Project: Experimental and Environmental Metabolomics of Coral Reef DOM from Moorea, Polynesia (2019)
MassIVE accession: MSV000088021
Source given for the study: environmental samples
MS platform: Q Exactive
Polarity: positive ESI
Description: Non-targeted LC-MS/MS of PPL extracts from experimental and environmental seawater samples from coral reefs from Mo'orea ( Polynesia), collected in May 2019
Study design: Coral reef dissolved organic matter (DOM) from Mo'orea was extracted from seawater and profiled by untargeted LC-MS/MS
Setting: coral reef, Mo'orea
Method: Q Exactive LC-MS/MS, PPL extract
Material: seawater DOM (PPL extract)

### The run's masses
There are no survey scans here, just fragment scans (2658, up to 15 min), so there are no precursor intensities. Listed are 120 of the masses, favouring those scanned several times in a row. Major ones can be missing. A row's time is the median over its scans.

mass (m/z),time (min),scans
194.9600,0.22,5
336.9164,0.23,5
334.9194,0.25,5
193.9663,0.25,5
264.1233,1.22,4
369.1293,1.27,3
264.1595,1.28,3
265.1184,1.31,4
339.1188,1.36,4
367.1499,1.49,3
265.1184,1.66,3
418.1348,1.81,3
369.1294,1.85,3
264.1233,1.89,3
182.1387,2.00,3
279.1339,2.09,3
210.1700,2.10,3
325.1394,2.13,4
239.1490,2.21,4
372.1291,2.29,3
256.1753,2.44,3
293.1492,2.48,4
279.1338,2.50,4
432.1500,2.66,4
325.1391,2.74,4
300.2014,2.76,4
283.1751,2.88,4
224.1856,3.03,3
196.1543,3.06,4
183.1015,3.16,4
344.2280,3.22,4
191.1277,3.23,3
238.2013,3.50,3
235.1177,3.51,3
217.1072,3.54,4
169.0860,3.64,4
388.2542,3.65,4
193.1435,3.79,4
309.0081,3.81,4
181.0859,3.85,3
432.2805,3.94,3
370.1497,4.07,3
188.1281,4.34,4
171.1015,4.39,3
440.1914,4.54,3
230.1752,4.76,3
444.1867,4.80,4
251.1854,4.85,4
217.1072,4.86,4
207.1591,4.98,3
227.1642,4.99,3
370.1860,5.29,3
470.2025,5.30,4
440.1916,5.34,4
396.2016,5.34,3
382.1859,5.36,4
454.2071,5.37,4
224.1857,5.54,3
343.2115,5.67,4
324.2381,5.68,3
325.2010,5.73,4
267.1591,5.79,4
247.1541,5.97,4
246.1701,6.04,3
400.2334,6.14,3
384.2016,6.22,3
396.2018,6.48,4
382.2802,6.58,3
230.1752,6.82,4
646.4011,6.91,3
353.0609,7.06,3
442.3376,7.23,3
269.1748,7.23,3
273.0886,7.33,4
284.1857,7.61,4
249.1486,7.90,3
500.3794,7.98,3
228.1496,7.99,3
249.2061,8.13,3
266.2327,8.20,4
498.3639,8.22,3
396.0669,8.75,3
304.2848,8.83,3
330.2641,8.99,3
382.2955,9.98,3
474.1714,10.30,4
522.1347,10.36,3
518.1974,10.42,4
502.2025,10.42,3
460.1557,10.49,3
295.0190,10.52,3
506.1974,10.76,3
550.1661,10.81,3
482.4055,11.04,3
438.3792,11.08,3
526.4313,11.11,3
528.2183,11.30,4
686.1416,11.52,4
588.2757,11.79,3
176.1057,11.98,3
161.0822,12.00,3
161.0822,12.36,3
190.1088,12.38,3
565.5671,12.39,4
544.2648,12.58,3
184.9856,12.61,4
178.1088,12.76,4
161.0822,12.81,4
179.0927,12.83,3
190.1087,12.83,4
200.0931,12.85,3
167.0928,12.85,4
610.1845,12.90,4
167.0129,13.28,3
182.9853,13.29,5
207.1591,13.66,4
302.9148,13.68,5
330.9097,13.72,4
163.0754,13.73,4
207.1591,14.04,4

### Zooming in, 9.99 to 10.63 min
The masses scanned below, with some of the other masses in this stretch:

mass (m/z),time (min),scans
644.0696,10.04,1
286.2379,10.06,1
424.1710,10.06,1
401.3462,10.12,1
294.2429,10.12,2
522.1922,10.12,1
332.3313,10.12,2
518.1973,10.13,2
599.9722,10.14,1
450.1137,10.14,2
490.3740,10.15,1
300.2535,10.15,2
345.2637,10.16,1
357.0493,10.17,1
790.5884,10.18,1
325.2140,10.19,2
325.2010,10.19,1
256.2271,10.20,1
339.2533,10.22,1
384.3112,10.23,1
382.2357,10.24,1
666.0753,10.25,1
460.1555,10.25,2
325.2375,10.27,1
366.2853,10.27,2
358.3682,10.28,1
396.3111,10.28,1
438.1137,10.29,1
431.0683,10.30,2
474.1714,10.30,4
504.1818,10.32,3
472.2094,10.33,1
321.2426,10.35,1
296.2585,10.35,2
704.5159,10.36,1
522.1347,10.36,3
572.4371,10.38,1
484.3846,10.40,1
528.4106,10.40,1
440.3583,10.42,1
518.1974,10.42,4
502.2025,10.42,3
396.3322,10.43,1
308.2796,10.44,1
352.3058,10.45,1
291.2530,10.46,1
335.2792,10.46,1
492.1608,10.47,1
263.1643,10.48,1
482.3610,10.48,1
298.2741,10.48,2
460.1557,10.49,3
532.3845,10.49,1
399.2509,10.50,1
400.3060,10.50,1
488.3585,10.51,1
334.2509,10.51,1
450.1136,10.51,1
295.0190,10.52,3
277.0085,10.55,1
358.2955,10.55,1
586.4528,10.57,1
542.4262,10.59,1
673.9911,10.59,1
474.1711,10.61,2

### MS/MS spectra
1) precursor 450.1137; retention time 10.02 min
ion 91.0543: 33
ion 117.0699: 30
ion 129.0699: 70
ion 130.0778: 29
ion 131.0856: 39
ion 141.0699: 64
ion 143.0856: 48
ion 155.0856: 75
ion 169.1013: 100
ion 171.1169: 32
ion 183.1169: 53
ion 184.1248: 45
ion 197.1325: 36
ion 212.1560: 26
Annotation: By mass alone: 171.1169 C13H15+, 169.1013 C13H13+, 155.0856 C12H11+, 143.0856 C11H11+, 141.0699 C11H9+, 131.0856 C10H11+, 129.0699 C10H9+, 117.0699 C9H9+, 91.0543 C7H7+. Commonly read as 91.0543 (benzyl or tropylium), though other structures fit. Formula candidates: C25H22Cl2N3O+, score 0.29; C15H26NNaO11P+, score 0.12.

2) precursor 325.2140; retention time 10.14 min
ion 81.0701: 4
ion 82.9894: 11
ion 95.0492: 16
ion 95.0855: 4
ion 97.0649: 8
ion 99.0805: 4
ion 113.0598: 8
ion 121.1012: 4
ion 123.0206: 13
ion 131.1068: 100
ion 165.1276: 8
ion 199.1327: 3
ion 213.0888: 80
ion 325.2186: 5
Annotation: Best ion formula, uncertain: C15H34O5P+. (p = 0.78).
Peak formulas, by exact mass:
- 81.0701 C6H9+
- 82.9894 H4O3P+
- 95.0492 C6H7O+
- 97.0649 C6H9O+
- 113.0598 C6H9O2+
- 121.1012 C9H13+
- 123.0206 C3H8O3P+
- 131.1068 C7H15O2+ (C8H19O3P lost)
- 165.1276 C11H17O+
- 213.0888 C7H18O5P+ (C8H16 lost)

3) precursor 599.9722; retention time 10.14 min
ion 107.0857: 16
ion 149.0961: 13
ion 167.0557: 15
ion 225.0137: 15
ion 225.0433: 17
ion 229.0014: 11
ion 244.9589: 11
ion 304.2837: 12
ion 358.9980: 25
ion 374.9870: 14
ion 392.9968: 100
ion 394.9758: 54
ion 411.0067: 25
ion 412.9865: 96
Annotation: By mass alone: 149.0961 C10H13O+, 107.0857 C8H11+.

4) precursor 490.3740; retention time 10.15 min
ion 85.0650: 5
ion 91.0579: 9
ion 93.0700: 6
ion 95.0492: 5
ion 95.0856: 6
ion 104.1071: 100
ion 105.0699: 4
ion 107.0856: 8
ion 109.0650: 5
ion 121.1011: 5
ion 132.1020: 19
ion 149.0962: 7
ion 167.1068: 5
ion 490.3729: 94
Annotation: Tentatively LDGCC 16:0, CCCCCCCCCCCCCCCC(=O)OCC(O)COC(OCC[N+](C)(C)C)C(=O)[O-] or a related isomer (C26H51NO7, [M+H]+). (p = 0.67).
Peak formulas, by exact mass:
- 85.0650 C5H9O+
- 93.0700 C7H9+
- 95.0492 C6H7O+
- 95.0856 C7H11+
- 104.1071 C5H14NO+
- 105.0699 C8H9+
- 107.0856 C8H11+
- 109.0650 C7H9O+
- 121.1011 C9H13+
- 132.1020 C6H14NO2+
- 149.0962 C10H13O+
- 167.1068 C10H15O2+
- 490.3729 C26H52NO7+ precursor

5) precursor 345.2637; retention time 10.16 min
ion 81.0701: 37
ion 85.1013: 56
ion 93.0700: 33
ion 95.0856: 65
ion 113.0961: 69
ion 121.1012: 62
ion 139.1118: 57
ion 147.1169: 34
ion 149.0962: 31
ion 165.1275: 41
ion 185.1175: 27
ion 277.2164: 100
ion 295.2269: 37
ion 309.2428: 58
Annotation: A weak lead: FA 18:1;O3 methyl ester, C19H36O5, [M+H]+. (p = 0.54).
Peak formulas, by exact mass:
- 81.0701 C6H9+
- 85.1013 C6H13+
- 93.0700 C7H9+
- 95.0856 C7H11+
- 113.0961 C7H13O+
- 121.1012 C9H13+
- 139.1118 C9H15O+
- 147.1169 C11H15+
- 149.0962 C10H13O+
- 165.1275 C11H17O+
- 185.1175 C10H17O3+ (C9H20O2 lost)
- 277.2164 C18H29O2+
- 295.2269 C18H31O3+
- 309.2428 C19H33O3+ (2 H2O lost)

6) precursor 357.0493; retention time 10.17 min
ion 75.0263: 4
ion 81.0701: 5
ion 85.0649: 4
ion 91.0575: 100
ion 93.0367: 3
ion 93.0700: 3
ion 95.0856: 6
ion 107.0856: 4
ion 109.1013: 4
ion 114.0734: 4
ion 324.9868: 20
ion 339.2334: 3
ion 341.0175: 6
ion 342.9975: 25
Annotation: By mass alone: 95.0856 C7H11+. Formula candidates: C15H18ClN2O2S2+, score 0.22.

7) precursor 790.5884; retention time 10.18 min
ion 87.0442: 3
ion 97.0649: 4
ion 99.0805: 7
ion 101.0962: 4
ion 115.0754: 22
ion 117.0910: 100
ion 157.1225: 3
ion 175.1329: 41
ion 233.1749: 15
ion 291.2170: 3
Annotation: [M+NH4]+ of C39H80O14, probably CC(O)COC(C)COC(C)COC(C)COC(C)COC(C)COC(C)COC(C)COC(C)COC(C)COC(C)COC(C)COC(C)CO. (p = 0.76).
Peak formulas, by exact mass:
- 99.0805 C6H11O+
- 101.0962 C6H13O+
- 115.0754 C6H11O2+
- 117.0910 C6H13O2+
- 175.1329 C9H19O3+
- 233.1749 C12H25O4+
Chance of each structure for C39H80O14 [M+NH4]+:
- 0.76 CC(O)COC(C)COC(C)COC(C)COC(C)COC(C)COC(C)COC(C)COC(C)COC(C)COC(C)COC(C)COC(C)CO
- 0.24 none of these

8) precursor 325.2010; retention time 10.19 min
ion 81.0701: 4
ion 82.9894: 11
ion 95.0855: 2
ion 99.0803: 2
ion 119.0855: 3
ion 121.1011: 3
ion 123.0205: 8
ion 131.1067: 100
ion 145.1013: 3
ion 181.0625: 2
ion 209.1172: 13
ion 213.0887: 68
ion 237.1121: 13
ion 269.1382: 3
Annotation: Likely formula C18H28O5 ([M+H]+, ion C18H29O5+). A better scan would help confirm this. (p = 0.78).
Peak formulas, by exact mass:
- 131.1067 C7H15O2+ (C11H14O3 lost)
- 209.1172 C12H17O3+ (C6H12O2 lost)
- 237.1121 C13H17O4+ (C5H12O lost)

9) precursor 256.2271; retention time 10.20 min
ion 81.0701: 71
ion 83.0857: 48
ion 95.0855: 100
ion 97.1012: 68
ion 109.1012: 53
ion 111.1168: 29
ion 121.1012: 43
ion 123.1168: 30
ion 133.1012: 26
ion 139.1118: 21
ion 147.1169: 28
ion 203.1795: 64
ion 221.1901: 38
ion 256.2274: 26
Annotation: Ion formula C15H30NO2+; adduct and structure open. (p = 0.99).
Peak formulas, by exact mass:
- 81.0701 C6H9+ (C9H21NO2 lost)
- 83.0857 C6H11+ (C9H19NO2 lost)
- 95.0855 C7H11+ (C8H19NO2 lost)
- 97.1012 C7H13+ (C8H17NO2 lost)
- 109.1012 C8H13+ (C7H17NO2 lost)
- 111.1168 C8H15+ (C7H15NO2 lost)
- 121.1012 C9H13+
- 123.1168 C9H15+ (C6H15NO2 lost)
- 133.1012 C10H13+
- 139.1118 C9H15O+ (C6H15NO lost)
- 203.1795 C15H23+ (2 H2O + NH3 lost)
- 221.1901 C15H25O+ (H2O + NH3 lost)
- 256.2274 C15H30NO2+ precursor

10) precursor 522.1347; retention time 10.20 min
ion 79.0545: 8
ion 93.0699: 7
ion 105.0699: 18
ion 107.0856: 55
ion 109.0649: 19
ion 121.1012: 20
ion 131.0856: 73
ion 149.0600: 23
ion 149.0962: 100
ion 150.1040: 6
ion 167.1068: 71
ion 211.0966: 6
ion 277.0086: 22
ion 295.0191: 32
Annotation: By mass alone: 167.1068 C10H15O2+, 149.0962 C10H13O+, 131.0856 C10H11+, 121.1012 C9H13+, 109.0649 C7H9O+, 107.0856 C8H11+, 105.0699 C8H9+, 93.0699 C7H9+, 79.0545 C6H7+. Formula candidates: C18H30NNaO13P+, score 0.19.

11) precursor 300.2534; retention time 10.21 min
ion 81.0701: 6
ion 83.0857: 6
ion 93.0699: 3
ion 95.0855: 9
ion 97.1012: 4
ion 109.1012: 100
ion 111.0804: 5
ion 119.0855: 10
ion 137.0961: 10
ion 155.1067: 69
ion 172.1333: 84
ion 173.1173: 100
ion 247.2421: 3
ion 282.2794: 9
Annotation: Ion formula C17H34NO3+; adduct and structure open. (p = 0.97).
Peak formulas, by exact mass:
- 81.0701 C6H9+
- 83.0857 C6H11+
- 95.0855 C7H11+
- 109.1012 C8H13+ (C9H21NO3 lost)
- 111.0804 C7H11O+ (C10H23NO2 lost)
- 119.0855 C9H11+
- 137.0961 C9H13O+
- 155.1067 C9H15O2+ (C8H19NO lost)
- 172.1333 C9H18NO2+ (C8H16O lost)
- 173.1173 C9H17O3+ (C8H17N lost)

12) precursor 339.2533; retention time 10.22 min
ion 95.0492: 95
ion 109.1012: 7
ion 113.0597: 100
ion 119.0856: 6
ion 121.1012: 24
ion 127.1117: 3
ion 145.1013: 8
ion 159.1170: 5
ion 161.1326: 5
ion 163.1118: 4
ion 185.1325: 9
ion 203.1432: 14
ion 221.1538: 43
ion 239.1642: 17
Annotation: Likely formula C20H34O4 ([M+H]+, ion C20H35O4+). (p = 0.88).
Peak formulas, by exact mass:
- 95.0492 C6H7O+
- 109.1012 C8H13+
- 113.0597 C6H9O2+
- 119.0856 C9H11+
- 121.1012 C9H13+
- 145.1013 C11H13+
- 159.1170 C12H15+
- 161.1326 C12H17+ (C8H18O4 lost)
- 163.1118 C11H15O+ (C9H20O3 lost)
- 185.1325 C14H17+
- 221.1538 C14H21O2+ (C6H14O2 lost)
- 239.1642 C14H23O3+ (C6H12O lost)

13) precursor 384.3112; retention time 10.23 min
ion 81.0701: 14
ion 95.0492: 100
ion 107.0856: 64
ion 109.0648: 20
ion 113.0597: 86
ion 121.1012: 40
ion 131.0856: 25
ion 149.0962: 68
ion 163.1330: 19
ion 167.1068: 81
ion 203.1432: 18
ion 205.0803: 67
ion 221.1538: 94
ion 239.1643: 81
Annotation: Best ion formula, uncertain: C22H42NO4+. Another ion of the same compound would help confirm this. (p = 0.64).
Peak formulas, by exact mass:
- 81.0701 C6H9+
- 95.0492 C6H7O+
- 107.0856 C8H11+
- 109.0648 C7H9O+
- 113.0597 C6H9O2+
- 121.1012 C9H13+
- 131.0856 C10H11+
- 149.0962 C10H13O+
- 163.1330 C8H19O3+
- 167.1068 C10H15O2+
- 203.1432 C14H19O+
- 239.1643 C14H23O3+ (C8H19NO lost)

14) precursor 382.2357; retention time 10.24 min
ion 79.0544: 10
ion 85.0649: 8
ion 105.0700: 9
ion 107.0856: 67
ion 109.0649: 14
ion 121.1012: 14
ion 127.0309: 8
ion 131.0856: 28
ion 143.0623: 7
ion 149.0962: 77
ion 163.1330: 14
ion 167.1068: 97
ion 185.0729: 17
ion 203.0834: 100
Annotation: By mass alone: 167.1068 C10H15O2+, 163.1330 C8H19O3+, 149.0962 C10H13O+, 131.0856 C10H11+, 121.1012 C9H13+, 109.0649 C7H9O+, 107.0856 C8H11+, 105.0700 C8H9+, 85.0649 C5H9O+, 79.0544 C6H7+. Formula candidates: C17H37NO6P+, score 0.08.

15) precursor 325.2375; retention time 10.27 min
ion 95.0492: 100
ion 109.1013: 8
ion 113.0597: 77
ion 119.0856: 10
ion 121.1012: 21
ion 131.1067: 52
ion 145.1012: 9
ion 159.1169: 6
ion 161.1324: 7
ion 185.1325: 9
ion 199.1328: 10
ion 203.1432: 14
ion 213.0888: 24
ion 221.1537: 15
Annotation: Likely formula C19H32O4 ([M+H]+, ion C19H33O4+). (p = 0.85).
Peak formulas, by exact mass:
- 95.0492 C6H7O+
- 109.1013 C8H13+
- 113.0597 C6H9O2+
- 119.0856 C9H11+
- 121.1012 C9H13+
- 131.1067 C7H15O2+ (C12H18O2 lost)
- 145.1012 C11H13+
- 159.1169 C12H15+
- 161.1324 C12H17+ (C7H16O4 lost)
- 199.1328 C11H19O3+ (C8H14O lost)
- 221.1537 C14H21O2+ (C5H12O2 lost)

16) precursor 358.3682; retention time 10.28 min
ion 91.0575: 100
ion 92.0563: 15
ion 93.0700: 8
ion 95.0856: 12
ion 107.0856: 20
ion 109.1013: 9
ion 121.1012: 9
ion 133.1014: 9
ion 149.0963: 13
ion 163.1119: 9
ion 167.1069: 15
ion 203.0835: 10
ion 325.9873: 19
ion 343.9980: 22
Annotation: Ion formula C22H48NO2+; adduct and structure open. A better scan would help confirm this.

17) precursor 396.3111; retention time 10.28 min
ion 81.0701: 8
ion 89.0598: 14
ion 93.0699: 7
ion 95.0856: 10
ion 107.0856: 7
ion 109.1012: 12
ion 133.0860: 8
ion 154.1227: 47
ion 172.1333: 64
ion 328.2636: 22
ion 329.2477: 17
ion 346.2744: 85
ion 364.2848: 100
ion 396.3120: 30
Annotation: Ion formula C23H42NO4+; adduct and structure open. (p = 0.99).
Peak formulas, by exact mass:
- 81.0701 C6H9+
- 93.0699 C7H9+
- 95.0856 C7H11+
- 107.0856 C8H11+
- 109.1012 C8H13+
- 154.1227 C9H16NO+
- 172.1333 C9H18NO2+
- 328.2636 C22H34NO+
- 329.2477 C22H33O2+
- 346.2744 C22H36NO2+
- 364.2848 C22H38NO3+ (CH4O lost)
- 396.3120 C23H42NO4+ precursor

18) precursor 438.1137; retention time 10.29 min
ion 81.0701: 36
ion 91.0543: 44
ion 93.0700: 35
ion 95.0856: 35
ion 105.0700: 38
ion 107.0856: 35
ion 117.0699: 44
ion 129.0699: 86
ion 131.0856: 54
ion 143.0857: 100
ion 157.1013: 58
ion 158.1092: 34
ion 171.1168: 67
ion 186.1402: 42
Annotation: Formula candidates: C24H22Cl2N3O+, score 0.51; C14H26NNaO11P+, score 0.17. The first would be C24H21Cl2N3O as [M+H]+. Assuming C24H22Cl2N3O+: fragment formulas: 171.1168 C13H15+, 157.1013 C12H13+, 143.0857 C11H11+, 131.0856 C10H11+, 129.0699 C10H9+, 117.0699 C9H9+, 107.0856 C8H11+, 105.0700 C8H9+, 95.0856 C7H11+, 93.0700 C7H9+, 91.0543 C7H7+, 81.0701 C6H9+.

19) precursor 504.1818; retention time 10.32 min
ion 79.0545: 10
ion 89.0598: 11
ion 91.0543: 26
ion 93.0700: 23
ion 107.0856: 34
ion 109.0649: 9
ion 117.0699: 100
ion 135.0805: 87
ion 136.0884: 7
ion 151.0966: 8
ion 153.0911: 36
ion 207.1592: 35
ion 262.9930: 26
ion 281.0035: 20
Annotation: By mass alone: 153.0911 C9H13O2+, 151.0966 C6H15O4+, 135.0805 C9H11O+, 117.0699 C9H9+, 109.0649 C7H9O+, 107.0856 C8H11+, 93.0700 C7H9+, 91.0543 C7H7+, 89.0598 C4H9O2+, 79.0545 C6H7+. Commonly read as 91.0543 (benzyl or tropylium), though other structures fit.

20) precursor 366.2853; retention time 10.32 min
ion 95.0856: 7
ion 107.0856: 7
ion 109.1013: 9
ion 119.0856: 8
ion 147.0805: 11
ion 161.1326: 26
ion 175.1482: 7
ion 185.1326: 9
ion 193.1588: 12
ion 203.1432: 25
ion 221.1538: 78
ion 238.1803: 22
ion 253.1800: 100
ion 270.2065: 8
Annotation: Best ion formula, uncertain: C18H40NO6+. A better scan would help confirm this. (p = 0.72).
Peak formulas, by exact mass:
- 95.0856 C7H11+
- 107.0856 C8H11+
- 109.1013 C8H13+
- 119.0856 C9H11+
- 147.0805 C10H11O+
- 161.1326 C12H17+
- 175.1482 C13H19+
- 185.1326 C14H17+
- 193.1588 C13H21O+
- 253.1800 C15H25O3+
- 270.2065 C15H28NO3+

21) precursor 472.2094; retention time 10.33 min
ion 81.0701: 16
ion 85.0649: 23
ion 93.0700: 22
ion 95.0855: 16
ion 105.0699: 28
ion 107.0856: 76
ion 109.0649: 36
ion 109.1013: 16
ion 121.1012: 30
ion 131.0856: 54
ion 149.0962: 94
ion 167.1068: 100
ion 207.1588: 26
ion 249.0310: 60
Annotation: Best ion formula, uncertain: C24H35KNO6+. Another ion of the same compound would help confirm this. (p = 0.80).
Peak formulas, by exact mass:
- 81.0701 C6H9+
- 85.0649 C5H9O+
- 93.0700 C7H9+
- 95.0855 C7H11+
- 105.0699 C8H9+
- 107.0856 C8H11+
- 109.0649 C7H9O+
- 109.1013 C8H13+
- 121.1012 C9H13+
- 131.0856 C10H11+
- 149.0962 C10H13O+
- 167.1068 C10H15O2+
- 207.1588 C10H23O4+
- 249.0310 C14H10KO2+

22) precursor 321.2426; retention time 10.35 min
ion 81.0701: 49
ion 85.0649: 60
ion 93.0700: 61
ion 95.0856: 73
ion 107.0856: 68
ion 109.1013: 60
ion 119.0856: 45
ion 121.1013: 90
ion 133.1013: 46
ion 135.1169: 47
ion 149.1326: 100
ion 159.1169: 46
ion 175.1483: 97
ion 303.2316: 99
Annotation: Likely formula C20H32O3 ([M+H]+, ion C20H33O3+). (p = 0.84). Likely class: Prenol lipids.
Peak formulas, by exact mass:
- 81.0701 C6H9+
- 85.0649 C5H9O+
- 93.0700 C7H9+
- 95.0856 C7H11+
- 107.0856 C8H11+
- 109.1013 C8H13+
- 119.0856 C9H11+
- 121.1013 C9H13+
- 133.1013 C10H13+ (C10H20O3 lost)
- 135.1169 C10H15+ (C10H18O3 lost)
- 149.1326 C11H17+ (C9H16O3 lost)
- 159.1169 C12H15+ (C8H18O3 lost)
- 175.1483 C13H19+ (C7H14O3 lost)
- 303.2316 C20H31O2+ (H2O lost)

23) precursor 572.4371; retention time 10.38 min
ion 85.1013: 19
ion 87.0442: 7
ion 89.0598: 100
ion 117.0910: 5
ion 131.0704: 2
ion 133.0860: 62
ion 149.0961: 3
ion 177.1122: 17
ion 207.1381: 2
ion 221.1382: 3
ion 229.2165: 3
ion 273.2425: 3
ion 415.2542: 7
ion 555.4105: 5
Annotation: Level 3: related to the [M+NH4]+ ion of Polidocanol, CCCCCCCCCCCCOCCOCCOCCOCCOCCOCCOCCOCCOCCO, with -C2H4 (-28.0313 Da). That gives C28H58O10 ([M+NH4]+). Suggests C2H4 fewer (chain two carbons shorter). The scaffold is a hypothesis.
Peak formulas, by exact mass:
- 85.1013 C6H13+
- 87.0442 C4H7O2+
- 89.0598 C4H9O2+
- 117.0910 C6H13O2+
- 131.0704 C6H11O3+
- 133.0860 C6H13O3+
- 177.1122 C8H17O4+
- 221.1382 C10H21O5+
- 229.2165 C14H29O2+
- 273.2425 C16H33O3+
- 415.2542 C18H39O10+ (C10H23N lost)
- 555.4105 C28H59O10+ (NH3 lost)

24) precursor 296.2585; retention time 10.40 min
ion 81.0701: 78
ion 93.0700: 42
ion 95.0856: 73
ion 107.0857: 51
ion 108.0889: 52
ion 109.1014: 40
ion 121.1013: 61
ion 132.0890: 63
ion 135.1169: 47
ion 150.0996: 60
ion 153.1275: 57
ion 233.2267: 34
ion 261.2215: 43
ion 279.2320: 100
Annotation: Ion formula C18H34NO2+; adduct and structure open. (p = 0.99).
Peak formulas, by exact mass:
- 81.0701 C6H9+
- 93.0700 C7H9+
- 95.0856 C7H11+
- 107.0857 C8H11+ (C10H23NO2 lost)
- 109.1014 C8H13+ (C10H21NO2 lost)
- 121.1013 C9H13+ (C9H21NO2 lost)
- 135.1169 C10H15+ (C8H19NO2 lost)
- 153.1275 C10H17O+ (C8H17NO lost)
- 233.2267 C17H29+ (CH5NO2 lost)
- 261.2215 C18H29O+ (H2O + NH3 lost)
- 279.2320 C18H31O2+ (NH3 lost)

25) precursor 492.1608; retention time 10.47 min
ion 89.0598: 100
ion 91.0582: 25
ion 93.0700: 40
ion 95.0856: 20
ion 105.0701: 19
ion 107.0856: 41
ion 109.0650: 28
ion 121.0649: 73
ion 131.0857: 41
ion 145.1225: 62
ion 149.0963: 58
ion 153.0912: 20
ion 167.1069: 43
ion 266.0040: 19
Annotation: By mass alone: 167.1069 C10H15O2+, 153.0912 C9H13O2+, 149.0963 C10H13O+, 145.1225 C8H17O2+, 131.0857 C10H11+, 121.0649 C8H9O+, 109.0650 C7H9O+, 107.0856 C8H11+, 105.0701 C8H9+, 95.0856 C7H11+, 93.0700 C7H9+, 89.0598 C4H9O2+. Commonly read as 89.0598 (polyethylene glycol unit), though other structures fit. Formula candidates: C18H32NNaO11P+, score 0.08.

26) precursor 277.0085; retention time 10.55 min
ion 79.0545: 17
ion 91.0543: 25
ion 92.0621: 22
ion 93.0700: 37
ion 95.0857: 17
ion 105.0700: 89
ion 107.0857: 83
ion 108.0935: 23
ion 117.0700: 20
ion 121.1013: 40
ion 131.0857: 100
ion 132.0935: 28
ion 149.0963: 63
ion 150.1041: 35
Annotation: No annotation.

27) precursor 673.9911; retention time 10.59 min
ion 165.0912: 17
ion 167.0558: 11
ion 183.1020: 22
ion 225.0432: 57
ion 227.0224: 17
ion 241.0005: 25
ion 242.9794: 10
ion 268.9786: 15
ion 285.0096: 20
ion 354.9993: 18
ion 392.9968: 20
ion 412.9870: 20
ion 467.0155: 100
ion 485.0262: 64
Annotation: By mass alone: 165.0912 C10H13O2+.

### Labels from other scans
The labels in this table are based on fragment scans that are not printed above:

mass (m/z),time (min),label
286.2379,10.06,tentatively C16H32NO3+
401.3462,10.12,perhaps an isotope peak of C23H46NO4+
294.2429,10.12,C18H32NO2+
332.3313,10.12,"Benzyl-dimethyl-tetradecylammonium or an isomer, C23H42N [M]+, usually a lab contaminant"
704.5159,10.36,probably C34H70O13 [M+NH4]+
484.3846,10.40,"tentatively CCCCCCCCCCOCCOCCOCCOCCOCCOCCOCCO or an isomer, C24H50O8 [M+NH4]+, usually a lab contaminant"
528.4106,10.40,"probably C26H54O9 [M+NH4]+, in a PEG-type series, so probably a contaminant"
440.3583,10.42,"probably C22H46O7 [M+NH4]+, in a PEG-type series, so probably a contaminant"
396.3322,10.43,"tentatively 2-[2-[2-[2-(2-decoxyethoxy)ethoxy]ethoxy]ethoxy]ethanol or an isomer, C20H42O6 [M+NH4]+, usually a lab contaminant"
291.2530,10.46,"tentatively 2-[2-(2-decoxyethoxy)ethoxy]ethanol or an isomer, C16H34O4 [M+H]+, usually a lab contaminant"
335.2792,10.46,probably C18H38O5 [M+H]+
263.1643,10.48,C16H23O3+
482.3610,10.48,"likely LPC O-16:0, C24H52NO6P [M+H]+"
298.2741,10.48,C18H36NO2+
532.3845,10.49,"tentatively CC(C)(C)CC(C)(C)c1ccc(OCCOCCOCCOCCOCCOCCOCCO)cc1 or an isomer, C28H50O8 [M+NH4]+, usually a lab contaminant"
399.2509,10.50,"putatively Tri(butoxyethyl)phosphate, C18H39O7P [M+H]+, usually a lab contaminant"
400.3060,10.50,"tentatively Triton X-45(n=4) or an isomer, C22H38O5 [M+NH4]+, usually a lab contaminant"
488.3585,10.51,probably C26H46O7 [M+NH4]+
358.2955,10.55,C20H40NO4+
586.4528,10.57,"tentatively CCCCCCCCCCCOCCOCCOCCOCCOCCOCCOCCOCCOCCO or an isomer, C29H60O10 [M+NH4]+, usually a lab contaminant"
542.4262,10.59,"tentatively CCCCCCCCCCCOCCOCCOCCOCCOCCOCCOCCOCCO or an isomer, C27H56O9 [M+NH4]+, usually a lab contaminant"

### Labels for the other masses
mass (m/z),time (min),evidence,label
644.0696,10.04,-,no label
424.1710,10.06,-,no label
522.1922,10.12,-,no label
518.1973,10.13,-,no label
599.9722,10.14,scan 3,no label
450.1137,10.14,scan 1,no label
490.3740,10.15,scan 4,"tentatively LDGCC 16:0 or an isomer, C26H51NO7 [M+H]+"
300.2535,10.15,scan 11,C17H34NO3+
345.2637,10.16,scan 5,"tentatively FA 18:1;O3 methyl ester, C19H36O5 [M+H]+"
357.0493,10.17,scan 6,no label
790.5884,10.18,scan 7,"likely CC(O)COC(C)COC(C)COC(C)COC(C)COC(C)COC(C)COC(C)COC(C)COC(C)COC(C)COC(C)COC(C)CO, C39H80O14 [M+NH4]+, usually a lab contaminant"
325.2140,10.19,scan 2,tentatively C15H34O5P+
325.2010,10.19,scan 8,probably C18H28O5 [M+H]+
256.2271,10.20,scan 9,C15H30NO2+
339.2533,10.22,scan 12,probably C20H34O4 [M+H]+
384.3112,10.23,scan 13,tentatively C22H42NO4+
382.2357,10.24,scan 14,no label
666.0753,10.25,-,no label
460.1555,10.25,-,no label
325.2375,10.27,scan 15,probably C19H32O4 [M+H]+
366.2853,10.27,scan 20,tentatively C18H40NO6+
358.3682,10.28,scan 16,probably C22H48NO2+
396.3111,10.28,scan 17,C23H42NO4+
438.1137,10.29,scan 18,no label
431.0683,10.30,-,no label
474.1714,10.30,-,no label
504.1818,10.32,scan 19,no label
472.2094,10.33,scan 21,tentatively C24H35KNO6+
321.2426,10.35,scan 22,probably C20H32O3 [M+H]+
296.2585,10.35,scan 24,C18H34NO2+
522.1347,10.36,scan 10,no label
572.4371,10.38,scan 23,"probably C28H58O10 [M+NH4]+, in a PEG-type series, so probably a contaminant"
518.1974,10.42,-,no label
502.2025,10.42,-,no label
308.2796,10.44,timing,"probably [M+NH4]+ of the molecule that gives 291.2530 (tentatively 2-[2-(2-decoxyethoxy)ethoxy]ethanol or an isomer), usually a lab contaminant"
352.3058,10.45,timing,probably [M+NH4]+ of the molecule that gives 335.2792 (C18H38O5)
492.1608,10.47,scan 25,no label
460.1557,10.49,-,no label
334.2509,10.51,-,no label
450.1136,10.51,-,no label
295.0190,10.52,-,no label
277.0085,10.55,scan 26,no label
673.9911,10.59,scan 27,no label
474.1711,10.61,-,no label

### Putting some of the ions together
- At 10.46 min, 2 masses probably come from one molecule, tentatively 2-[2-(2-decoxyethoxy)ethoxy]ethanol or an isomer (C16H34O4), usually a lab contaminant: 291.2530 [M+H]+ and 308.2796 [M+NH4]+.
- At 10.46 min, 2 masses probably come from one molecule, C18H38O5: 335.2792 [M+H]+ and 352.3058 [M+NH4]+.